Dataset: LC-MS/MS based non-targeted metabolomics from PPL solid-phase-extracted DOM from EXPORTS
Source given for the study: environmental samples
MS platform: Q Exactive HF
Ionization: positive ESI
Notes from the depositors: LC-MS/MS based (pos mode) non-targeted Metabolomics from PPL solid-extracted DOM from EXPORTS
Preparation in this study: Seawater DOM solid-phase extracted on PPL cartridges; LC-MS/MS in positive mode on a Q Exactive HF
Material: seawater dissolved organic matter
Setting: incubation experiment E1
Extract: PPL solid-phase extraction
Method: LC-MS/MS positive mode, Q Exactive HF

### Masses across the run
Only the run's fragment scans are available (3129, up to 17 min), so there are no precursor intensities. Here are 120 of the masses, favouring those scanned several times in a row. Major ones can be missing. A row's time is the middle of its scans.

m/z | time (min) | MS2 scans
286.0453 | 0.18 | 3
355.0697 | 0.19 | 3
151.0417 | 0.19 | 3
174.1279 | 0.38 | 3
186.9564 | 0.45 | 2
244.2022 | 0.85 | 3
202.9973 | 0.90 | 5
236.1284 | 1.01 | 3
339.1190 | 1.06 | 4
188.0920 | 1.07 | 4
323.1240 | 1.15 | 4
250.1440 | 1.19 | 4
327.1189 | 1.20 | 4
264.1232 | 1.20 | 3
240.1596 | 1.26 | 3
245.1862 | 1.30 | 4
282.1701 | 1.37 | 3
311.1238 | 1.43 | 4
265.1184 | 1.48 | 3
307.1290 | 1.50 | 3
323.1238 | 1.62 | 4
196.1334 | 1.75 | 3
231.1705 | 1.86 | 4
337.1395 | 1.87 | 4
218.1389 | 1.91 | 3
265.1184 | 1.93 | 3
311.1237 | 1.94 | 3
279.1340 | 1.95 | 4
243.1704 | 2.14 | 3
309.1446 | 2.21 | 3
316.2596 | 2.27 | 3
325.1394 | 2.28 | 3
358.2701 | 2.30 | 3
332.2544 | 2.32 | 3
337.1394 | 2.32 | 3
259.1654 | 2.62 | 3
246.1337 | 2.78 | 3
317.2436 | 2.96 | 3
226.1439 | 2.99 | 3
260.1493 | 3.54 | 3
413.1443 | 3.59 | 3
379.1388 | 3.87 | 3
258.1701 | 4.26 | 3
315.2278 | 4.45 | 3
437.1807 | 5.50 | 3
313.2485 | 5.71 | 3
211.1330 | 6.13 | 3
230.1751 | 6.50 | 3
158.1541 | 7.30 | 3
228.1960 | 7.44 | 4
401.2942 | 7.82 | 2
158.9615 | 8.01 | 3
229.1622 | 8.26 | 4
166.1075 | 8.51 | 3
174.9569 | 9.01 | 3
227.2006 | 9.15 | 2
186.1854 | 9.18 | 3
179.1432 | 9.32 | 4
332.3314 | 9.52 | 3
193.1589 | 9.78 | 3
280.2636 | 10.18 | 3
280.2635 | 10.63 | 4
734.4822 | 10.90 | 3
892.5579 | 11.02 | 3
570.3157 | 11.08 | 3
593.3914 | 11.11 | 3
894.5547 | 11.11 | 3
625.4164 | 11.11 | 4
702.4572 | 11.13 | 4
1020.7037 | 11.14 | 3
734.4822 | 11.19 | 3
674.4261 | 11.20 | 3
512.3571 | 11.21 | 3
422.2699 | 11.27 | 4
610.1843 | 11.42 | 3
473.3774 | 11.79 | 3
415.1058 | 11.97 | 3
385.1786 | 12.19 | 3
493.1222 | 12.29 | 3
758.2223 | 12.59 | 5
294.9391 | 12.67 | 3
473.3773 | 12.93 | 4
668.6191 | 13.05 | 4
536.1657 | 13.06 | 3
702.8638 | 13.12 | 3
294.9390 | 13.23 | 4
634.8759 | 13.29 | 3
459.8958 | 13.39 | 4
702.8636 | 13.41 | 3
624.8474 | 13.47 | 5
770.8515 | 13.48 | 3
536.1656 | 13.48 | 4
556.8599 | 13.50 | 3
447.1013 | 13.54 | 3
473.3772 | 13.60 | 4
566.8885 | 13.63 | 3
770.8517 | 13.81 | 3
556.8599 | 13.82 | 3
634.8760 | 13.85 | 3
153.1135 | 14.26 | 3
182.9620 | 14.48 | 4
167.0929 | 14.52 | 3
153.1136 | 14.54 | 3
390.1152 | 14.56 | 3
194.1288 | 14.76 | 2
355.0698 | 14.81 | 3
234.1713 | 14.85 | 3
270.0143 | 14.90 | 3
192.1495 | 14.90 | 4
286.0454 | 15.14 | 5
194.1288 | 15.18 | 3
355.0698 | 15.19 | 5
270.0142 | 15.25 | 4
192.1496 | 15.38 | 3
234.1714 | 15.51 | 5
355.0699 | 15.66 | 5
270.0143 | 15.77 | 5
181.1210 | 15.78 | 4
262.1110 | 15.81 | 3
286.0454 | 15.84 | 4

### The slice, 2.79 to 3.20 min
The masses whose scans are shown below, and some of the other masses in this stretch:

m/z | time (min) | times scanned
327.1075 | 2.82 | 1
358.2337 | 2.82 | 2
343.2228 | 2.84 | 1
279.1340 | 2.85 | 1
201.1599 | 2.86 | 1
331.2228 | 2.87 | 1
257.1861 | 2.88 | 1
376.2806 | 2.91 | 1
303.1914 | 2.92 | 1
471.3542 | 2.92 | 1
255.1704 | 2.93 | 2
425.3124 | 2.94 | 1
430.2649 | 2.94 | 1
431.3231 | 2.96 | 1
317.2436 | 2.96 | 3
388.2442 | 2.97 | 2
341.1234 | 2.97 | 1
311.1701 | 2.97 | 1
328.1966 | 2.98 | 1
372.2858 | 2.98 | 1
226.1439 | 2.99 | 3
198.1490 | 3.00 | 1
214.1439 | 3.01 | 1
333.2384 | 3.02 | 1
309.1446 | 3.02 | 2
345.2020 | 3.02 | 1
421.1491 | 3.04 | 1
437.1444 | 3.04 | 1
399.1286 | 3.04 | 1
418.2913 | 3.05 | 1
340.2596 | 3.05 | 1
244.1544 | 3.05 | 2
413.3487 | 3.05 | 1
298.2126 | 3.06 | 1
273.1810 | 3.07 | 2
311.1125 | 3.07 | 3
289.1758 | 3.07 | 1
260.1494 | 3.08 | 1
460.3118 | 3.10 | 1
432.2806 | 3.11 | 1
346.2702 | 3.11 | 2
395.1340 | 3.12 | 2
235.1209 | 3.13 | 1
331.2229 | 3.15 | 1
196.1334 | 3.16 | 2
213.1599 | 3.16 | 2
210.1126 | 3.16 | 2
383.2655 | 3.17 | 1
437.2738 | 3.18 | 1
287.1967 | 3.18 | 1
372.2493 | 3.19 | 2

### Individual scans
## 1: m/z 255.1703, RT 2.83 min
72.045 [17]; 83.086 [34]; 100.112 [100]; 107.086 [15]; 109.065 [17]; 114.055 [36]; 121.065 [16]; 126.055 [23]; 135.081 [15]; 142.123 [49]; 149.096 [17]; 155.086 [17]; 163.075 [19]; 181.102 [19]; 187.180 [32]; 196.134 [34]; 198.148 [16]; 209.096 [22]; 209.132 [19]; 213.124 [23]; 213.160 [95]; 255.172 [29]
The ion is C13H23N2O3+. This scan alone may not settle the call.
Peak assignments: 72.045: C3H6NO+ (C10H17NO2 lost); 83.086: C6H11+ (C7H12N2O3 lost); 100.112: C6H14N+ (C7H9NO3 lost); 107.086: C8H11+ (C5H12N2O3 lost); 109.065: C7H9O+ (C6H14N2O2 lost); 114.055: C5H8NO2+ (C8H15NO lost); 121.065: C8H9O+ (C5H14N2O2 lost); 126.055: C6H8NO2+ (C7H15NO lost); 135.081: C9H11O+ (C4H12N2O2 lost); 142.123: C8H16NO+ (C5H7NO2 lost); 149.096: C10H13O+ (C3H10N2O2 lost); 155.086: C12H11+; 163.075: C10H11O2+; 196.134: C11H18NO2+ (C2H5NO lost); 213.124: C10H17N2O3+ (C3H6 lost); 213.160: C11H21N2O2+ (C2H2O lost); 255.172: C13H23N2O3+ precursor

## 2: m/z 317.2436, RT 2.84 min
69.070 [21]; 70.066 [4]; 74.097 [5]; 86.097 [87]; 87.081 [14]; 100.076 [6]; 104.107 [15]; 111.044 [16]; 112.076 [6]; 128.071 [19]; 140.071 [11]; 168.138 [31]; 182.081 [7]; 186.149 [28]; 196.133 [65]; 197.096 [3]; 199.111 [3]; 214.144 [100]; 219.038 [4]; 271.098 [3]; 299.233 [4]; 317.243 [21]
Likely formula C16H32N2O4 ([M+H]+, ion C16H33N2O4+). Likely class: Fatty Acyls.
Peak assignments: 69.070: C5H9+; 74.097: C4H12N+; 86.097: C5H12N+; 87.081: C5H11O+; 100.076: C5H10NO+; 104.107: C5H14NO+; 111.044: C6H7O2+; 112.076: C6H10NO+; 128.071: C6H10NO2+ (C10H23NO2 lost); 140.071: C7H10NO2+; 168.138: C10H18NO+ (C6H15NO3 lost); 186.149: C10H20NO2+ (C6H13NO2 lost); 214.144: C11H20NO3+ (C5H13NO lost); 317.243: C16H33N2O4+ precursor
Candidates for C16H32N2O4 [M+H]+, with the chance of each: O=C(CCCCC(=O)NCCCCCO)NCCCCCO (in silico) 15%; none of these 85%

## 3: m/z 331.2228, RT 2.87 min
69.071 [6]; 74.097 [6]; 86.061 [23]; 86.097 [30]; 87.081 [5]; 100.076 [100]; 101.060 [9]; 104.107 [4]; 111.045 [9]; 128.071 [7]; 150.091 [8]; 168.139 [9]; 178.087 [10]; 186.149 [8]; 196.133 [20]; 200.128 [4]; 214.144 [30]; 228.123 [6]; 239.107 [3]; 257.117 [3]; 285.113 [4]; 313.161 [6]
Likely formula C16H30N2O5 ([M+H]+, ion C16H31N2O5+).
Peak assignments: 69.071: C5H9+; 74.097: C4H12N+; 86.061: C4H8NO+; 86.097: C5H12N+; 87.081: C5H11O+; 100.076: C5H10NO+; 101.060: C5H9O2+; 104.107: C5H14NO+; 111.045: C6H7O2+; 128.071: C6H10NO2+; 150.091: C9H12NO+; 168.139: C10H18NO+ (C6H13NO4 lost); 178.087: C10H12NO2+; 186.149: C10H20NO2+ (C6H11NO3 lost); 196.133: C11H18NO2+ (C5H13NO3 lost); 200.128: C10H18NO3+ (C6H13NO2 lost); 214.144: C11H20NO3+ (C5H11NO2 lost); 228.123: C11H18NO4+ (C5H13NO lost)

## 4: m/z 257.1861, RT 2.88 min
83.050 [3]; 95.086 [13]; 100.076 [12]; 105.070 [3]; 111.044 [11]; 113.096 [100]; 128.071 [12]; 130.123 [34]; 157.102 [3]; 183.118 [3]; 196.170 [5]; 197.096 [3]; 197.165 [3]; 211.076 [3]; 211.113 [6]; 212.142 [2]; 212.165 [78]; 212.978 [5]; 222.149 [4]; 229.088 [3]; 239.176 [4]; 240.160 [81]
[M+H]+ of C13H24N2O3; a weak lead is N'-(6-oxoheptyl)hexanediamide, CC(=O)CCCCCNC(=O)CCCCC(N)=O or something close to it. Likely class: Fatty Acyls.
Peak assignments: 95.086: C7H11+ (C6H14N2O3 lost); 100.076: C5H10NO+ (C8H15NO2 lost); 111.044: C6H7O2+ (C7H18N2O lost); 113.096: C7H13O+ (C6H12N2O2 lost); 128.071: C6H10NO2+ (C7H15NO lost); 130.123: C7H16NO+ (C6H9NO2 lost); 196.170: C12H22NO+ (CH3NO2 lost); 212.165: C12H22NO2+ (CH3NO lost); 240.160: C13H22NO3+ (NH3 lost)
Candidates for C13H24N2O3 [M+H]+, with the chance of each: N'-(6-oxoheptyl)hexanediamide, CC(=O)CCCCCNC(=O)CCCCC(N)=O 29%; none of these 71%

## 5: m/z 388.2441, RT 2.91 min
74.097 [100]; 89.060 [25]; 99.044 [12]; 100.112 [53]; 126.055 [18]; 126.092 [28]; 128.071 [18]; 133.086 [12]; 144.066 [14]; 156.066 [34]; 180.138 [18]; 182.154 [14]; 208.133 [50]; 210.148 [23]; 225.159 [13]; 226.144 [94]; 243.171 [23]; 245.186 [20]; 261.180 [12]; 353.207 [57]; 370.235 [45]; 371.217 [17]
The ion is C18H34N3O6+.
Peak assignments: 74.097: C4H12N+; 89.060: C4H9O2+; 99.044: C5H7O2+; 100.112: C6H14N+; 126.055: C6H8NO2+; 126.092: C7H12NO+; 128.071: C6H10NO2+; 133.086: C6H13O3+; 144.066: C6H10NO3+; 156.066: C7H10NO3+; 180.138: C11H18NO+; 182.154: C11H20NO+; 208.133: C12H18NO2+ (C6H16N2O4 lost); 226.144: C12H20NO3+ (C6H14N2O3 lost); 243.171: C12H23N2O3+ (C6H11NO3 lost); 245.186: C12H25N2O3+ (C6H9NO3 lost); 370.235: C18H32N3O5+ (H2O lost)

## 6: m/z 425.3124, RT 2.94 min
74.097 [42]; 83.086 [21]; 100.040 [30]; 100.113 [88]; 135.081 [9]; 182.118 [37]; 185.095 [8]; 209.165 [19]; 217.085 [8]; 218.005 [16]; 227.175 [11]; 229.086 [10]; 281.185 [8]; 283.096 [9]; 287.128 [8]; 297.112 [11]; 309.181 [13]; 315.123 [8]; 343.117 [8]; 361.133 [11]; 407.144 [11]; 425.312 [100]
Ion formula probably C22H41N4O4+.
Peak assignments: 74.097: C4H12N+; 83.086: C6H11+; 100.040: C4H6NO2+; 100.113: C6H14N+; 135.081: C9H11O+; 182.118: C10H16NO2+; 209.165: C12H21N2O+; 227.175: C12H23N2O2+ (C10H18N2O2 lost); 229.086: C14H13O3+; 425.312: C22H41N4O4+ precursor

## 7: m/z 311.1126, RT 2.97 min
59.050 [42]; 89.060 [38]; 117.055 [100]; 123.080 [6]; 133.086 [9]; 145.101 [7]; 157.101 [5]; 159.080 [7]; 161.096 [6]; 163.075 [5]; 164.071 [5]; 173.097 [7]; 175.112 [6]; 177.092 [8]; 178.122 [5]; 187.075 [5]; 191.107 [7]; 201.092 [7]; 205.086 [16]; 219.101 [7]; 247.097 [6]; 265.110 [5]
Likely formula C15H18O7 ([M+H]+, ion C15H19O7+).
Peak assignments: 59.050: C3H7O+; 89.060: C4H9O2+; 117.055: C5H9O3+ (C10H10O4 lost); 123.080: C8H11O+ (C7H8O6 lost); 133.086: C6H13O3+ (C9H6O4 lost); 145.101: C11H13+ (C4H6O7 lost); 157.101: C12H13+ (C3H6O7 lost); 159.080: C11H11O+ (C4H8O6 lost); 161.096: C11H13O+ (C4H6O6 lost); 163.075: C10H11O2+ (C5H8O5 lost); 173.097: C12H13O+ (C3H6O6 lost); 175.112: C12H15O+ (C3H4O6 lost); 177.092: C11H13O2+ (C4H6O5 lost); 187.075: C12H11O2+ (C3H8O5 lost); 191.107: C12H15O2+ (C3H4O5 lost); 201.092: C13H13O2+ (C2H6O5 lost); 205.086: C12H13O3+ (C3H6O4 lost); 247.097: C14H15O4+ (CH2O2 + H2O lost)

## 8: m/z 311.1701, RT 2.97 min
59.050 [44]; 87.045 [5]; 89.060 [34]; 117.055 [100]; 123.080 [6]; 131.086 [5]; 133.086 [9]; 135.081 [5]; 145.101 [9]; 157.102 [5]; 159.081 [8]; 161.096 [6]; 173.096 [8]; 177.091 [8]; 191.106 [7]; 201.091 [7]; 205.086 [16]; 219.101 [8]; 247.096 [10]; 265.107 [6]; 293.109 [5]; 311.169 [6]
Likely formula C13H26O8 ([M+H]+, ion C13H27O8+).
Peak assignments: 59.050: C3H7O+; 87.045: C4H7O2+; 89.060: C4H9O2+; 117.055: C5H9O3+ (C8H18O5 lost); 123.080: C8H11O+; 131.086: C10H11+; 133.086: C6H13O3+ (C7H14O5 lost); 135.081: C9H11O+; 145.101: C11H13+; 157.102: C12H13+; 159.081: C11H11O+; 161.096: C11H13O+; 177.091: C11H13O2+; 191.106: C12H15O2+; 311.169: C13H27O8+ precursor
Candidates for C13H26O8 [M+H]+, with the chance of each: COC(=O)COCCOCCOCCOCCOCCO 15%; none of these 85%

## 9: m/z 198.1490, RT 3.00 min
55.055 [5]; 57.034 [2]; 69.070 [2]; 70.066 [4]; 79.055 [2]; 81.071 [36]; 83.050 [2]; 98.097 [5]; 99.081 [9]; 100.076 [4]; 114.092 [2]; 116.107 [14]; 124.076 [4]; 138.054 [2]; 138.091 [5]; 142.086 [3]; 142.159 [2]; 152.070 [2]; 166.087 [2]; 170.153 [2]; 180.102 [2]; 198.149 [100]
The ion is C11H20NO2+.
Peak assignments: 55.055: C4H7+ (C7H13NO2 lost); 57.034: C3H5O+ (C8H15NO lost); 69.070: C5H9+ (C6H11NO2 lost); 70.066: C4H8N+ (C7H12O2 lost); 79.055: C6H7+ (C5H13NO2 lost); 81.071: C6H9+ (C5H11NO2 lost); 83.050: C5H7O+ (C6H13NO lost); 98.097: C6H12N+ (C5H8O2 lost); 99.081: C6H11O+ (C5H9NO lost); 100.076: C5H10NO+ (C6H10O lost); 114.092: C6H12NO+ (C5H8O lost); 116.107: C6H14NO+ (C5H6O lost); 124.076: C7H10NO+ (C4H10O lost); 138.091: C8H12NO+ (C3H8O lost); 142.086: C7H12NO2+ (C4H8 lost); 142.159: C9H20N+ (C2O2 lost); 198.149: C11H20NO2+ precursor

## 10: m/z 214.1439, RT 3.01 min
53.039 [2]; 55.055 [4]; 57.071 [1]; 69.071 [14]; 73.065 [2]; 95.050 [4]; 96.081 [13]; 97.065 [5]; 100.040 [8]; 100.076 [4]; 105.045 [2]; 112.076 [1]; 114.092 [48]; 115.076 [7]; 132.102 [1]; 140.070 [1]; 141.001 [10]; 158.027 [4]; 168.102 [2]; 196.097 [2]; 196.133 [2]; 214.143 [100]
The ion is C11H20NO3+.
Peak assignments: 53.039: C4H5+ (C7H15NO3 lost); 55.055: C4H7+ (C7H13NO3 lost); 69.071: C5H9+ (C6H11NO3 lost); 95.050: C6H7O+ (C5H13NO2 lost); 96.081: C6H10N+ (C5H10O3 lost); 97.065: C6H9O+ (C5H11NO2 lost); 100.040: C4H6NO2+ (C7H14O lost); 100.076: C5H10NO+ (C6H10O2 lost); 114.092: C6H12NO+ (C5H8O2 lost); 115.076: C6H11O2+ (C5H9NO lost); 168.102: C9H14NO2+ (C2H6O lost); 214.143: C11H20NO3+ precursor

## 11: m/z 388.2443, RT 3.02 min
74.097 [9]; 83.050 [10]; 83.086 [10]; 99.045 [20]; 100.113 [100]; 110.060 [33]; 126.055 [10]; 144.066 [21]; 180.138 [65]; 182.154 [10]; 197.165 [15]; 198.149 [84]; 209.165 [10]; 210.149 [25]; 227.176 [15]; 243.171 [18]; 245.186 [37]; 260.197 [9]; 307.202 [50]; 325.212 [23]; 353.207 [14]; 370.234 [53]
The ion is C18H34N3O6+.
Peak assignments: 74.097: C4H12N+; 83.050: C5H7O+; 83.086: C6H11+; 99.045: C5H7O2+; 100.113: C6H14N+; 110.060: C6H8NO+; 126.055: C6H8NO2+; 144.066: C6H10NO3+; 180.138: C11H18NO+; 182.154: C11H20NO+; 197.165: C11H21N2O+ (C7H13NO5 lost); 198.149: C11H20NO2+ (C7H14N2O4 lost); 209.165: C12H21N2O+ (C6H13NO5 lost); 210.149: C12H20NO2+ (C6H14N2O4 lost); 227.176: C12H23N2O2+ (C6H11NO4 lost); 243.171: C12H23N2O3+ (C6H11NO3 lost); 245.186: C12H25N2O3+ (C6H9NO3 lost); 260.197: C12H26N3O3+ (C6H8O3 lost)

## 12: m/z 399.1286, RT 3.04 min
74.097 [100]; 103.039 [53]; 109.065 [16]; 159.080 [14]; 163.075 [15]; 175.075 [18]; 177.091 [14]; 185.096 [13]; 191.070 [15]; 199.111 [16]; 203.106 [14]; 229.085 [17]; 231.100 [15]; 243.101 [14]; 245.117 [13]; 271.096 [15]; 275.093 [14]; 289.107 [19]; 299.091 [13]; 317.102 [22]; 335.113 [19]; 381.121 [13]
Ion formula probably C18H23O10+.

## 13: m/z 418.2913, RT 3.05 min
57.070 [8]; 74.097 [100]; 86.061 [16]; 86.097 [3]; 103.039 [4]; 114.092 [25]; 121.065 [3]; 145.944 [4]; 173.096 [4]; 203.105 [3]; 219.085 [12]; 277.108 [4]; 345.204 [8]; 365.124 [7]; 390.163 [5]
Candidate ion formulas, none certain: C20H40N3O6+, score 0.58. If right, neutral C20H39N3O6, [M+H]+. Under C20H40N3O6+: peaks explained: 345.204 C16H29N2O6+, 173.096 C12H13O+, 114.092 C6H12NO+, 103.039 C4H7O3+, 86.061 C4H8NO+, 74.097 C4H12N+, 57.070 C4H9+.

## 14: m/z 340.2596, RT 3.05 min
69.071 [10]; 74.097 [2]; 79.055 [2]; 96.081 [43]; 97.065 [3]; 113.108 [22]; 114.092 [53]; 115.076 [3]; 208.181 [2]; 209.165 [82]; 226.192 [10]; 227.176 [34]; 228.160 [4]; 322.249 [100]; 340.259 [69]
The ion is C18H34N3O3+.
Peak assignments: 69.071: C5H9+; 96.081: C6H10N+; 113.108: C6H13N2+; 114.092: C6H12NO+; 209.165: C12H21N2O+ (C6H13NO2 lost); 226.192: C12H24N3O+ (C6H10O2 lost); 227.176: C12H23N2O2+ (C6H11NO lost); 340.259: C18H34N3O3+ precursor

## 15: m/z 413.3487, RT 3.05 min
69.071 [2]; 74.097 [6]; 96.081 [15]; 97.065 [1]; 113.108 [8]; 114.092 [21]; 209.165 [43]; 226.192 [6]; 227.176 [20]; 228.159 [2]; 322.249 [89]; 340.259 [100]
Low-mass fragments fit 114.092 C6H12NO+, 113.108 C6H13N2+, 96.081 C6H10N+, 74.097 C4H12N+.

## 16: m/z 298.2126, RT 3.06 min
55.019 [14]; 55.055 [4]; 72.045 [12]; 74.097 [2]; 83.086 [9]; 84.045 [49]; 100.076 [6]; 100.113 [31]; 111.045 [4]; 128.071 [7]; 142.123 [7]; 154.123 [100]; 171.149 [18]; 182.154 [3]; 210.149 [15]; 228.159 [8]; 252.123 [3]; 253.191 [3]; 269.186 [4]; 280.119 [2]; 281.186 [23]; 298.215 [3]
Likely formula C15H27N3O3 ([M+H]+, ion C15H28N3O3+).
Peak assignments: 55.019: C3H3O+; 72.045: C3H6NO+; 83.086: C6H11+; 84.045: C4H6NO+; 100.076: C5H10NO+ (C10H18N2O2 lost); 100.113: C6H14N+ (C9H14N2O3 lost); 111.045: C6H7O2+ (C9H21N3O lost); 128.071: C6H10NO2+ (C9H18N2O lost); 142.123: C8H16NO+ (C7H12N2O2 lost); 154.123: C9H16NO+ (C6H12N2O2 lost); 171.149: C9H19N2O+ (C6H9NO2 lost); 210.149: C12H20NO2+ (C3H8N2O lost); 228.159: C12H22NO3+ (C3H6N2 lost); 281.186: C15H25N2O3+ (NH3 lost); 298.215: C15H28N3O3+ precursor

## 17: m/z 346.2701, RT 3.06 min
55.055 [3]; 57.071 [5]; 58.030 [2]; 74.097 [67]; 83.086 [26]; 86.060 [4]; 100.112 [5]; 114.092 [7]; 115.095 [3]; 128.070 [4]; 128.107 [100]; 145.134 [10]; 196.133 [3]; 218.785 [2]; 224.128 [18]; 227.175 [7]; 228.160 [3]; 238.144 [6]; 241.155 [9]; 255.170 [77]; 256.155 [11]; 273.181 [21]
Low-mass fragments fit 145.134 C7H17N2O+, 128.107 C7H14NO+, 114.092 C6H12NO+, 83.086 C6H11+, 74.097 C4H12N+, 57.071 C4H9+.

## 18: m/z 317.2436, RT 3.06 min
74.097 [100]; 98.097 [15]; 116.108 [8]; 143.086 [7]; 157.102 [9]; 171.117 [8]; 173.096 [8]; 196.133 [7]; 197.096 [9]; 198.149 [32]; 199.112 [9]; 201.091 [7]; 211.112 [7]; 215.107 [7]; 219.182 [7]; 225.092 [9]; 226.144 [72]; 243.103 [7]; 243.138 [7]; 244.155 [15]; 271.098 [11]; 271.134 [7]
Low-mass fragments fit 116.108 C6H14NO+, 98.097 C6H12N+, 74.097 C4H12N+. Candidate ion formulas, none certain: C16H33N2O4+, score 0.33.

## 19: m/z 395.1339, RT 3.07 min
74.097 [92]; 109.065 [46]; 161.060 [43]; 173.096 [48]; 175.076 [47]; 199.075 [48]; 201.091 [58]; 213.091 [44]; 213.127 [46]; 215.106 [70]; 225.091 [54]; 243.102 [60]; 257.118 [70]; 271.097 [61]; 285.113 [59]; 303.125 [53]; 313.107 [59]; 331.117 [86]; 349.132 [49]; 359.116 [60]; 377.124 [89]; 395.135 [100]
Likely formula C19H22O9 ([M+H]+, ion C19H23O9+).
Peak assignments: 109.065: C7H9O+; 161.060: C10H9O2+; 173.096: C12H13O+; 175.076: C11H11O2+; 199.075: C13H11O2+ (C6H12O7 lost); 201.091: C13H13O2+ (C6H10O7 lost); 213.091: C14H13O2+ (C5H10O7 lost); 213.127: C15H17O+ (C4H6O8 lost); 215.106: C14H15O2+ (C5H8O7 lost); 225.091: C15H13O2+ (C4H10O7 lost); 243.102: C15H15O3+ (C4H8O6 lost); 257.118: C16H17O3+ (C3H6O6 lost); 271.097: C16H15O4+ (C3H8O5 lost); 285.113: C17H17O4+ (C2H6O5 lost); 313.107: C18H17O5+; 377.124: C19H21O8+ (H2O lost); 395.135: C19H23O9+ precursor

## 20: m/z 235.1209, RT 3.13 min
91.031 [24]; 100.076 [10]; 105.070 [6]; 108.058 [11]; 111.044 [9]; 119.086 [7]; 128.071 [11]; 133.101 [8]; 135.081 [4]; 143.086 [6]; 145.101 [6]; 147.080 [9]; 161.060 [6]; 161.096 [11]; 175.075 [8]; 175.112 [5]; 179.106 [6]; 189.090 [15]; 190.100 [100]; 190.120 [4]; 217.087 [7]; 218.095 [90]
Losses from the precursor: NH3 to 218.095, CH3NO to 190.100. Low-mass fragments fit 143.086 C11H11+, 133.101 C10H13+, 128.071 C6H10NO2+, 119.086 C9H11+, 105.070 C8H9+, 100.076 C5H10NO+. Candidate ion formulas, none certain: C10H20ClN2O2+, score 0.16.

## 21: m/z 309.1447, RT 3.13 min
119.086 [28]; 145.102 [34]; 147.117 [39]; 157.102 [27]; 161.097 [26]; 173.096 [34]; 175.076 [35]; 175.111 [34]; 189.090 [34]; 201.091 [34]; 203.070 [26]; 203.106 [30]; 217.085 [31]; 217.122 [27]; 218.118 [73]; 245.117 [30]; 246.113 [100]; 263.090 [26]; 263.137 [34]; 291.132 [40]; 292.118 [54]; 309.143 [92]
Losses from the precursor: NH3 to 292.118. Candidate ion formulas, none certain: C15H21N2O5+, score 0.96. If right, neutral C15H20N2O5, [M+H]+. Under C15H21N2O5+: fragments: 292.118 C15H18NO5+, 246.113 C14H16NO3+, 218.118 C13H16NO2+, 217.122 C14H17O2+, 203.070 C12H11O3+, 175.111 C12H15O+, 175.076 C11H11O2+, 173.096 C12H13O+, 161.097 C11H13O+, 157.102 C12H13+, 147.117 C11H15+, 145.102 C11H13+, 119.086 C9H11+.

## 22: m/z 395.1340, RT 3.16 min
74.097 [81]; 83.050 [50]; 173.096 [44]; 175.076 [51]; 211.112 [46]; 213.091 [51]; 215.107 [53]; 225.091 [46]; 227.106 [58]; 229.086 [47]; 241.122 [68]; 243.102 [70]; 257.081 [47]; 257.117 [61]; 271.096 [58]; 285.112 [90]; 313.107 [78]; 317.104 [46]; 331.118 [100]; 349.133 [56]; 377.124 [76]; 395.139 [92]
Likely formula C19H22O9 ([M+H]+, ion C19H23O9+).
Peak assignments: 83.050: C5H7O+; 173.096: C12H13O+; 175.076: C11H11O2+; 211.112: C15H15O+ (C4H8O8 lost); 213.091: C14H13O2+ (C5H10O7 lost); 215.107: C14H15O2+ (C5H8O7 lost); 225.091: C15H13O2+ (C4H10O7 lost); 241.122: C16H17O2+ (C3H6O7 lost); 243.102: C15H15O3+ (C4H8O6 lost); 257.081: C15H13O4+ (C4H10O5 lost); 257.117: C16H17O3+ (C3H6O6 lost); 285.112: C17H17O4+ (C2H6O5 lost); 313.107: C18H17O5+; 331.118: C18H19O6+ (CH2O2 + H2O lost); 377.124: C19H21O8+ (H2O lost); 395.139: C19H23O9+ precursor

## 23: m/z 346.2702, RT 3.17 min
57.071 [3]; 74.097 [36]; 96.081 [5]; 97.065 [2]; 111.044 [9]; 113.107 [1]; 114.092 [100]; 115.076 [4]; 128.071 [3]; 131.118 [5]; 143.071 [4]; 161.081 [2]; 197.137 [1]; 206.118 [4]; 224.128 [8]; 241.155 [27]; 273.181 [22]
Ion formula probably C17H36N3O4+. Another ion of the same compound would help confirm this.
Peak assignments: 74.097: C4H12N+; 96.081: C6H10N+; 111.044: C6H7O2+; 114.092: C6H12NO+; 131.118: C6H15N2O+; 273.181: C13H25N2O4+ (C4H11N lost)

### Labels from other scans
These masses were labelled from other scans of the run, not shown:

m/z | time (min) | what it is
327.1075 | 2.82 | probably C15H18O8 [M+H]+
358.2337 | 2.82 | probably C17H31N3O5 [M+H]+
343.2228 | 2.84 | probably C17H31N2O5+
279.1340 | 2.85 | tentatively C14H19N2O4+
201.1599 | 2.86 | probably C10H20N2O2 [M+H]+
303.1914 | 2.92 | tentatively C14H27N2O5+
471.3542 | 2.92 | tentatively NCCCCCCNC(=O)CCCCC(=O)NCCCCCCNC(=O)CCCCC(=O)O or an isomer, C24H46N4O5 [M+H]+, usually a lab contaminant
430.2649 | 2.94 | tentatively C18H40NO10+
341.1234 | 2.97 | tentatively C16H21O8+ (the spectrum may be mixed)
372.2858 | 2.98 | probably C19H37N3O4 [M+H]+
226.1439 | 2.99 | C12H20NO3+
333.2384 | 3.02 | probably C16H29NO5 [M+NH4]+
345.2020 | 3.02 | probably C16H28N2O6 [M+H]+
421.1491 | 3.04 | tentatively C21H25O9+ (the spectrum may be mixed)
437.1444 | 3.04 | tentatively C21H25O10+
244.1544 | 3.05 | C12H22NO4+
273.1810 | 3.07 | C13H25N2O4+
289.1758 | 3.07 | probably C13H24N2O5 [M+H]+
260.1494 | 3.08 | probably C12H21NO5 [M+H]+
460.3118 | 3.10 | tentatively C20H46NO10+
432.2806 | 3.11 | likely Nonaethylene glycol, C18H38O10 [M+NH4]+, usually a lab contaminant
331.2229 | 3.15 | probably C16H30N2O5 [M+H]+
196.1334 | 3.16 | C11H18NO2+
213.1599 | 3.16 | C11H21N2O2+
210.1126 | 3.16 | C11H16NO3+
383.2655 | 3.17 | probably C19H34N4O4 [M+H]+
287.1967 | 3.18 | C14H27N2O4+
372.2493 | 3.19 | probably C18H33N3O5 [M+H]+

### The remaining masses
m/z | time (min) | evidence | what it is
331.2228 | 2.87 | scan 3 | probably C16H30N2O5 [M+H]+
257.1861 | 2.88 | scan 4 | tentatively N'-(6-oxoheptyl)hexanediamide or an isomer, C13H24N2O3 [M+H]+
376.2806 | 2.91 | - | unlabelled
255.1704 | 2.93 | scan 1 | probably C13H23N2O3+
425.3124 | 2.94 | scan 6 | tentatively C22H41N4O4+
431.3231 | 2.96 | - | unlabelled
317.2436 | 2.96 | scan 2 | probably C16H32N2O4 [M+H]+
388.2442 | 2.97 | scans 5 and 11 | C18H34N3O6+
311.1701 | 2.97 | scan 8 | probably C13H26O8 [M+H]+
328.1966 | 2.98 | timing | probably [M+NH4]+ of the molecule that gives 311.1701 (C13H26O8)
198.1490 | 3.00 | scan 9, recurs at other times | C11H20NO2+ (perhaps background, or a peak's tail)
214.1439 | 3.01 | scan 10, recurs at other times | C11H20NO3+ (perhaps background, or a peak's tail)
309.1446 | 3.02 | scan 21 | unlabelled
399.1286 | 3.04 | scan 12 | tentatively C18H23O10+
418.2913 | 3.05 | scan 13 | unlabelled
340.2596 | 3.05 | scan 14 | C18H34N3O3+
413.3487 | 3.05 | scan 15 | unlabelled
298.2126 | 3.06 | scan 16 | probably C15H27N3O3 [M+H]+
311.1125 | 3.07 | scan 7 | probably C15H18O7 [M+H]+
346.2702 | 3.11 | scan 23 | tentatively C17H36N3O4+
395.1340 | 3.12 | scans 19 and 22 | probably C19H22O9 [M+H]+
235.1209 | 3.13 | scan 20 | unlabelled
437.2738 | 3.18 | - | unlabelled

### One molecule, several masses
- At 2.97 min, 2 masses probably come from one molecule, C13H26O8: 311.1701 [M+H]+ and 328.1966 [M+NH4]+.